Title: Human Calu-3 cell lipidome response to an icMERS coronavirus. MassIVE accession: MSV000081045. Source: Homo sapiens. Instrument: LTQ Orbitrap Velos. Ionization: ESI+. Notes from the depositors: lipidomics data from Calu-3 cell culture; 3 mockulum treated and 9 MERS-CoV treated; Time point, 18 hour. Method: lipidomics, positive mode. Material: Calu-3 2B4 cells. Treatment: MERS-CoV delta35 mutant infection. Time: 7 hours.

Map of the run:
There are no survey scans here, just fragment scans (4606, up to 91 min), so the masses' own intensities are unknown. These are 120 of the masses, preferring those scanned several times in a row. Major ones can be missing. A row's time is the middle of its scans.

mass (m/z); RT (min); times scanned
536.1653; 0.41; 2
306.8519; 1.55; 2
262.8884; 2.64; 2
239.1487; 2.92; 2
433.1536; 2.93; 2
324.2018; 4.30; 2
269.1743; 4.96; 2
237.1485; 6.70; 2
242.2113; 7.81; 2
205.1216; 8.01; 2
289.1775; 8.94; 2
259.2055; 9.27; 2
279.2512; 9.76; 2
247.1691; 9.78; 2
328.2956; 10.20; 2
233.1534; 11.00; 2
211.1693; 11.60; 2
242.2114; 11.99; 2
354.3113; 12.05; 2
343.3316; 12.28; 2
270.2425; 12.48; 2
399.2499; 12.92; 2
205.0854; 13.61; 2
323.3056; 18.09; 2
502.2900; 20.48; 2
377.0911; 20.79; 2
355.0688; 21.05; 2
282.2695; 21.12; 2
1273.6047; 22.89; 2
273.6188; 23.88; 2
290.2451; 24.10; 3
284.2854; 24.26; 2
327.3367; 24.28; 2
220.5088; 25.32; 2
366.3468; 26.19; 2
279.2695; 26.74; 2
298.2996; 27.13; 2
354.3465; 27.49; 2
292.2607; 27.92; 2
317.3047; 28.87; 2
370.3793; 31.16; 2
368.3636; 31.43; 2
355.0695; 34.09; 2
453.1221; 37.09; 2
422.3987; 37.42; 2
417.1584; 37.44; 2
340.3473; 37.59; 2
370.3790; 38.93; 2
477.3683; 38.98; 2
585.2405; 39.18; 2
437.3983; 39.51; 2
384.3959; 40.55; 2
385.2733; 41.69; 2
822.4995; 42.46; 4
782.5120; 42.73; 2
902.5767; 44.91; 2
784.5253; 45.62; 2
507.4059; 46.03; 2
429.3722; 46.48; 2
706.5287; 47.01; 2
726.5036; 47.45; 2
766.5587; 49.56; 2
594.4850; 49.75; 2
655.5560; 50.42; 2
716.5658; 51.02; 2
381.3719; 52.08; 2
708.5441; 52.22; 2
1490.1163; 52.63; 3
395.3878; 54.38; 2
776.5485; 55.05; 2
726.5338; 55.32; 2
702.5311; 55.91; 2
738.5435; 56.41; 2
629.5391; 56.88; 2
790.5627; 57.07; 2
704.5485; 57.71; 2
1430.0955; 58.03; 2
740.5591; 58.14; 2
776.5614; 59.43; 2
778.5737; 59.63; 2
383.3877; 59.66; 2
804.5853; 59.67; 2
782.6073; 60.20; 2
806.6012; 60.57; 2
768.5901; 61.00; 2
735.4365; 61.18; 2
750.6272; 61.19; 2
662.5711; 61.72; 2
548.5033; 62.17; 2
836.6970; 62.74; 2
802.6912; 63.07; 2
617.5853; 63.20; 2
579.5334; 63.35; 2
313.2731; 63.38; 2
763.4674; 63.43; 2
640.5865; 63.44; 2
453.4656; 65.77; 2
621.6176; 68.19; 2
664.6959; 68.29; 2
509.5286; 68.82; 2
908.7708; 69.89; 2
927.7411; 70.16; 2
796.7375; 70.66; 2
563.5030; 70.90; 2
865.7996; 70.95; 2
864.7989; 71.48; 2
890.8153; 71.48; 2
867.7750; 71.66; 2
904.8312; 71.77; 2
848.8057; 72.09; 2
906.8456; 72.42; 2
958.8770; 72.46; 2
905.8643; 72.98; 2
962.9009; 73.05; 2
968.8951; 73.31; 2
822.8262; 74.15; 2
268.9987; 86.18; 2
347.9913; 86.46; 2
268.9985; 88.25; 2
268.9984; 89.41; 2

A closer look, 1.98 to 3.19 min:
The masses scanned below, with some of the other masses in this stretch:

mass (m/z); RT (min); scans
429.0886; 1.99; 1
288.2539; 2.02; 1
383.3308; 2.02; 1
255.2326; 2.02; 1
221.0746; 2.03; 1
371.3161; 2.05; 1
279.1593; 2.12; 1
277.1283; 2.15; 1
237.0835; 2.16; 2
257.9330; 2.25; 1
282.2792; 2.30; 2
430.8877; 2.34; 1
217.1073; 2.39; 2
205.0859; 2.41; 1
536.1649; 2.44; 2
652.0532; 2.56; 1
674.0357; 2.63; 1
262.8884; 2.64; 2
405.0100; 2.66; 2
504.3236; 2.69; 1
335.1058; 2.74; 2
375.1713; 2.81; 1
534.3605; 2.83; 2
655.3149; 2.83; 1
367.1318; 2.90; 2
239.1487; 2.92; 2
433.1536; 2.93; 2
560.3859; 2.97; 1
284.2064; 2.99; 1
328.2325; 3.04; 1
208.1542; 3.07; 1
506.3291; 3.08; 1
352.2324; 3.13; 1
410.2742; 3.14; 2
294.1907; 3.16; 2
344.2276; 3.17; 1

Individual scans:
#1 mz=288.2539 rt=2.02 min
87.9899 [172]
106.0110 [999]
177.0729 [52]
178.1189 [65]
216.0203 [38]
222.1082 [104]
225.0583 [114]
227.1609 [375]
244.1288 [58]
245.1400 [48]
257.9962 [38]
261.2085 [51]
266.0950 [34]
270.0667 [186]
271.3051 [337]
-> Ion formula probably C16H34NO3+. This scan alone may not settle the call. Much of the strong signal is not assigned to this ion.

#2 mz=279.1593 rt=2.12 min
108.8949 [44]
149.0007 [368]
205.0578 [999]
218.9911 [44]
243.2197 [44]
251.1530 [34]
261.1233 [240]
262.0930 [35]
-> Ion formula probably C16H23O4+. This scan alone may not settle the call. Much of the strong signal is not assigned to this ion.

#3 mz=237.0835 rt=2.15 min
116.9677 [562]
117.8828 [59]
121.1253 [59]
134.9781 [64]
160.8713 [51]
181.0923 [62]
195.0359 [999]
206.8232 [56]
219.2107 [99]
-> Likely inorganic or metal-containing ion.

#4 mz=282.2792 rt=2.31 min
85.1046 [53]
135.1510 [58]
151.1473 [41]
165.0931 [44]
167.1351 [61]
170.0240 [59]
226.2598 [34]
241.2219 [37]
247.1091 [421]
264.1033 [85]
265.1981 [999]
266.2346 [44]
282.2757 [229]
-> Ion formula C18H36NO+; adduct and structure open. This scan alone may not settle the call. Much of the strong signal is not assigned to this ion.

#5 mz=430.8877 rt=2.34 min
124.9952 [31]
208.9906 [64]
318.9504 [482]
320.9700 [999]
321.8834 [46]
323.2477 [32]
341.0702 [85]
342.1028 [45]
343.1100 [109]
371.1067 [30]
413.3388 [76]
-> Likely inorganic or metal-containing ion. This scan alone may not settle the call.

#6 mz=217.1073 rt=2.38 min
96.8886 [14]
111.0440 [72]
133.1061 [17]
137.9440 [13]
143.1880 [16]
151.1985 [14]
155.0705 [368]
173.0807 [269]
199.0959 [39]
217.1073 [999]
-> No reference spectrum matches. Ranked ion formulas (unconfirmed): C10H17O5+, score 0.88. The first would be C10H16O5 as [M+H]+. If C10H17O5+: fragments: 199.0959 C10H15O4+, 173.0807 C8H13O4+, 155.0705 C8H11O3+, 111.0440 C6H7O2+. Neutral losses: H2O to 199.0959.

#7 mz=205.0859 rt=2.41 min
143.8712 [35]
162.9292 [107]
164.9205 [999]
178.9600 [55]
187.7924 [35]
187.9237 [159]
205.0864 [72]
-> Likely inorganic or metal-containing ion.

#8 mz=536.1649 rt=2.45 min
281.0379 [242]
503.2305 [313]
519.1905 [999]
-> Likely siloxane background ion. This scan alone may not settle the call.

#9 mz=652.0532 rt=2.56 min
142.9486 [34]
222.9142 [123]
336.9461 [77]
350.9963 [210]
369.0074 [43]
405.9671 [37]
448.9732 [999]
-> Likely inorganic or metal-containing ion.

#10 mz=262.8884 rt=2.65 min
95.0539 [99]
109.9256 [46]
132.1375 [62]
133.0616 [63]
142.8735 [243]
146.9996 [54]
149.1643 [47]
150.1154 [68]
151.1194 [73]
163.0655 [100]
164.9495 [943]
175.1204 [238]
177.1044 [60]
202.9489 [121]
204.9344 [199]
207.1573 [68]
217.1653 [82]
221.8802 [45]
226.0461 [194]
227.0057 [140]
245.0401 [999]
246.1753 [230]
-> Likely inorganic or metal-containing ion. This scan alone may not settle the call.

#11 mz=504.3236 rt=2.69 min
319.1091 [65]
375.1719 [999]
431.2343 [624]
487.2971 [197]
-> Ion formula probably C29H47NO4P+.
Fragment ions: 319.1091 C17H20O4P+ loss of C12H27N | 375.1719 C21H28O4P+ loss of C8H19N | 431.2343 C25H36O4P+ loss of C4H11N | 487.2971 C29H44O4P+ loss of NH3
Possible structures for C29H43O4P [M+NH4]+ (probability): CC(C)(C)c1cc2c(c(C(C)(C)C)c1)OP(=O)(O)Oc1c(cc(C(C)(C)C)cc1C(C)(C)C)C2 (0.47) | not listed (0.53)

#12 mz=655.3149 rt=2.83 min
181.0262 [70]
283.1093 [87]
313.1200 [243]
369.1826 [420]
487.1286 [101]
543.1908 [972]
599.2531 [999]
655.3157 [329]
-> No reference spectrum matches. Ranked ion formulas (unconfirmed): C33H53O9P2+, score 0.32. Neutral losses: C4H8 to 599.2531.

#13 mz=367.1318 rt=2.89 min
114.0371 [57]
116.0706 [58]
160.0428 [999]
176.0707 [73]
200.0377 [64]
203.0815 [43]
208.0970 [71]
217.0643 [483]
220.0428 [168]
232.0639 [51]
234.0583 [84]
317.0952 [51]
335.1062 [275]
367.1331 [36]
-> [M+H]+ of C17H22N2O5S, probably COC(=O)C(NC(=O)Cc1ccccc1)C1NC(C(=O)O)C(C)(C)S1. Likely class: Carboxylic acids and derivatives.
Fragment ions: 114.0371 C5H8NS+ | 116.0706 C5H10NO2+ | 160.0428 C6H10NO2S+ from *C1NC(C(=O)O)C(C)(C)S1 | 176.0707 C10H10NO2+ loss of C7H13NO3S | 200.0377 C8H10NO3S+ loss of C9H13NO2 | 203.0815 C11H11N2O2+ loss of C6H12O3S | 208.0970 C11H14NO3+ from *C(NC(=O)Cc1ccccc1)C(=O)OC | 220.0428 C11H10NO2S+ loss of C6H13NO3 | 232.0639 C9H14NO4S+ from *C(C(=O)OC)C1NC(C(=O)O)C(C)(C)S1 | 234.0583 C12H12NO2S+ loss of C5H11NO3 | 317.0952 C16H17N2O3S+ | 335.1062 C16H19N2O4S+ loss of CH4O | 367.1331 precursor
Possible structures for C17H22N2O5S [M+H]+ (probability): COC(=O)C(NC(=O)Cc1ccccc1)C1NC(C(=O)O)C(C)(C)S1 (0.72) | not listed (0.28)

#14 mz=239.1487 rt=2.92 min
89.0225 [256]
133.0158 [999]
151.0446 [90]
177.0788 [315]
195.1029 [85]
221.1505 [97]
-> Ion formula C10H23O6+; adduct and structure open. This scan alone may not settle the call. Much of the strong signal is not assigned to this ion.

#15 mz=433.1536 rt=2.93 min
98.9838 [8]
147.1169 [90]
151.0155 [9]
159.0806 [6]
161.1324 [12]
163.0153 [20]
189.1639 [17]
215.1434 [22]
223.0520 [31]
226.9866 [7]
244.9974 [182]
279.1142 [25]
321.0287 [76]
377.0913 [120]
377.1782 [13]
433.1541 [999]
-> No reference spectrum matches. Ranked ion formulas (unconfirmed): C19H31O7P2+, score 0.35; C24H27NaO4P+, score 0.11. Neutral losses: C4H8 to 377.0913. By mass alone: 161.1324 C12H17+, 147.1169 C11H15+.

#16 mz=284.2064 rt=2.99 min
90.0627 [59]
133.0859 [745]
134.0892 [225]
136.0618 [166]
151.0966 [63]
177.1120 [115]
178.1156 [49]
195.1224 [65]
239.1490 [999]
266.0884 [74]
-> [M+NH4]+ of C12H26O6; best candidate, uncertain: 3,6,9,12,15-Pentaoxaheptadecan-1-ol, CCOCCOCCOCCOCCOCCO. Likely class: Organooxygen compounds. This scan alone may not settle the call.
Fragment ions: 133.0859 C6H13O3+ | 151.0966 C6H15O4+ loss of C6H15NO2 | 195.1224 C8H19O5+ loss of C4H11NO | 239.1490 C10H23O6+ loss of C2H7N
Possible structures for C12H26O6 [M+NH4]+ (probability): 3,6,9,12,15-Pentaoxaheptadecan-1-ol, CCOCCOCCOCCOCCOCCO (0.50) | not listed (0.50)

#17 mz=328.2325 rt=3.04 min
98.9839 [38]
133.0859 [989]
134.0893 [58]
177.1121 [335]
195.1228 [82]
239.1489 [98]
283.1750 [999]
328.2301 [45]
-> C14H34NO7+; most likely C14H30O7 as [M+NH4]+. No structure assigned. Likely class: Organooxygen compounds.
Fragment ions: 133.0859 C6H13O3+ | 177.1121 C8H17O4+ | 195.1228 C8H19O5+ loss of C6H15NO2 | 239.1489 C10H23O6+ loss of C4H11NO | 283.1750 C12H27O7+ loss of C2H7N | 328.2301 precursor
Possible structures for C14H30O7 [M+NH4]+ (probability): CCOCCOCCOCCOCCOCCOCCO (0.47) | not listed (0.53)

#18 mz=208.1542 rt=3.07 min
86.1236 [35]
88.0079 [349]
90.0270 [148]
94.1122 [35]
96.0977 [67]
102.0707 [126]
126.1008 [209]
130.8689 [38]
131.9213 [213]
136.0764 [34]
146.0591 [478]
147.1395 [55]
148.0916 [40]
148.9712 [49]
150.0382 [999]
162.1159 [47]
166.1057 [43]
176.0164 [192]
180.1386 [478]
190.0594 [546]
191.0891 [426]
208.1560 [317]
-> Ion formula probably C9H22NO4+. This scan alone may not settle the call. Much of the strong signal is not assigned to this ion.

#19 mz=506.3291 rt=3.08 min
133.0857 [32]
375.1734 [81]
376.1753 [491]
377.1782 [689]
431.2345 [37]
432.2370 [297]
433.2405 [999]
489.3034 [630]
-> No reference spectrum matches. Ranked ion formulas (unconfirmed): C29H48NO4S+, score 0.55. If C29H48NO4S+: assigned ions: 489.3034 C29H45O4S+, 433.2405 C25H37O4S+, 377.1782 C21H29O4S+. Neutral losses: NH3 to 489.3034.

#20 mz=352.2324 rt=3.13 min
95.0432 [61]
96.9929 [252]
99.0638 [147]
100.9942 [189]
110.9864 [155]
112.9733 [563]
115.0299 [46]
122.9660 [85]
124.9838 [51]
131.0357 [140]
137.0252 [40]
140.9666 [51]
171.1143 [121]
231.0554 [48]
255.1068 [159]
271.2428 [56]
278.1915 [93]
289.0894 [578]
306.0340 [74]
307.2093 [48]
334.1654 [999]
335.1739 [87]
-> Ion formula C16H34NO7+; adduct and structure open. This scan alone may not settle the call. Much of the strong signal is not assigned to this ion.

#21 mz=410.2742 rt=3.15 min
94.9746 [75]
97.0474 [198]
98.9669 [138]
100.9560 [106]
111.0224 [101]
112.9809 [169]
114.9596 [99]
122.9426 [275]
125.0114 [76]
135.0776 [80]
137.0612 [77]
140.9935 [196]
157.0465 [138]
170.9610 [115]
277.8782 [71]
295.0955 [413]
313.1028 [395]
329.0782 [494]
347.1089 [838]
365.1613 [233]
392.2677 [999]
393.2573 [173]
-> Ion formula probably C19H40NO8+. This scan alone may not settle the call. Much of the strong signal is not assigned to this ion.

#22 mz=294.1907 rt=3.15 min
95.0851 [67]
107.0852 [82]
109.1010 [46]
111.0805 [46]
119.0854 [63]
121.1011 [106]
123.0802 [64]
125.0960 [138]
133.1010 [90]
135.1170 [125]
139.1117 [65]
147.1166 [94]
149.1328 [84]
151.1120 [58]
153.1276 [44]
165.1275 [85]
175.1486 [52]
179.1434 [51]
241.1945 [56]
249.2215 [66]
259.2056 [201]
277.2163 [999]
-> Ion formula probably C13H28NO6+. This scan alone may not settle the call. Much of the strong signal is not assigned to this ion.

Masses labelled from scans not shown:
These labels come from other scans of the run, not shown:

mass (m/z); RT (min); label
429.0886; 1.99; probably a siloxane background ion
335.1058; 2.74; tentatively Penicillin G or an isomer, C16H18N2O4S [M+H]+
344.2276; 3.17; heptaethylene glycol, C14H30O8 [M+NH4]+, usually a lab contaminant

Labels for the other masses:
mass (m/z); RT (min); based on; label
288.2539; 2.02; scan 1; tentatively C16H34NO3+ (the spectrum may be mixed)
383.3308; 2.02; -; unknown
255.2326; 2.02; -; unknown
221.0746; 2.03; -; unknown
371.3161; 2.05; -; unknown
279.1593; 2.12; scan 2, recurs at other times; tentatively C16H23O4+ (the spectrum may be mixed) (perhaps background, or a peak's tail)
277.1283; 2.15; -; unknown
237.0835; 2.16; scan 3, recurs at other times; probably an inorganic or metal-containing ion (perhaps background, or a peak's tail)
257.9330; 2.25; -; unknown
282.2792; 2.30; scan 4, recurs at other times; probably C18H36NO+ (the spectrum may be mixed) (perhaps background, or a peak's tail)
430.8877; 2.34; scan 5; probably an inorganic or metal-containing ion
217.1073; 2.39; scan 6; unknown
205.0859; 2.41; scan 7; probably an inorganic or metal-containing ion
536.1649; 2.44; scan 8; probably a siloxane background ion
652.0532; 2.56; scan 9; probably an inorganic or metal-containing ion
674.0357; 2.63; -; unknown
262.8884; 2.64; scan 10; probably an inorganic or metal-containing ion
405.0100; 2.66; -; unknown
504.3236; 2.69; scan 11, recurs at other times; tentatively C29H47NO4P+ (perhaps background, or a peak's tail)
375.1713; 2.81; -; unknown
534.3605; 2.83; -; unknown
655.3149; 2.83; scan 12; unknown
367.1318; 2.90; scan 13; likely COC(=O)C(NC(=O)Cc1ccccc1)C1NC(C(=O)O)C(C)(C)S1, C17H22N2O5S [M+H]+
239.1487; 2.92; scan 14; probably C10H23O6+ (the spectrum may be mixed)
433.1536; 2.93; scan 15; unknown
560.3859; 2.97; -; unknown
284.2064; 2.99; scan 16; tentatively 3,6,9,12,15-Pentaoxaheptadecan-1-ol, C12H26O6 [M+NH4]+, usually a lab contaminant
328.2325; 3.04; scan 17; probably C14H30O7 [M+NH4]+
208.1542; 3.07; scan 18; tentatively C9H22NO4+ (the spectrum may be mixed)
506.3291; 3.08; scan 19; unknown
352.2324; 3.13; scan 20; probably C16H34NO7+ (the spectrum may be mixed)
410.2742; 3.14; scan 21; tentatively C19H40NO8+ (the spectrum may be mixed)
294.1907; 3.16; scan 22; tentatively C13H28NO6+ (the spectrum may be mixed)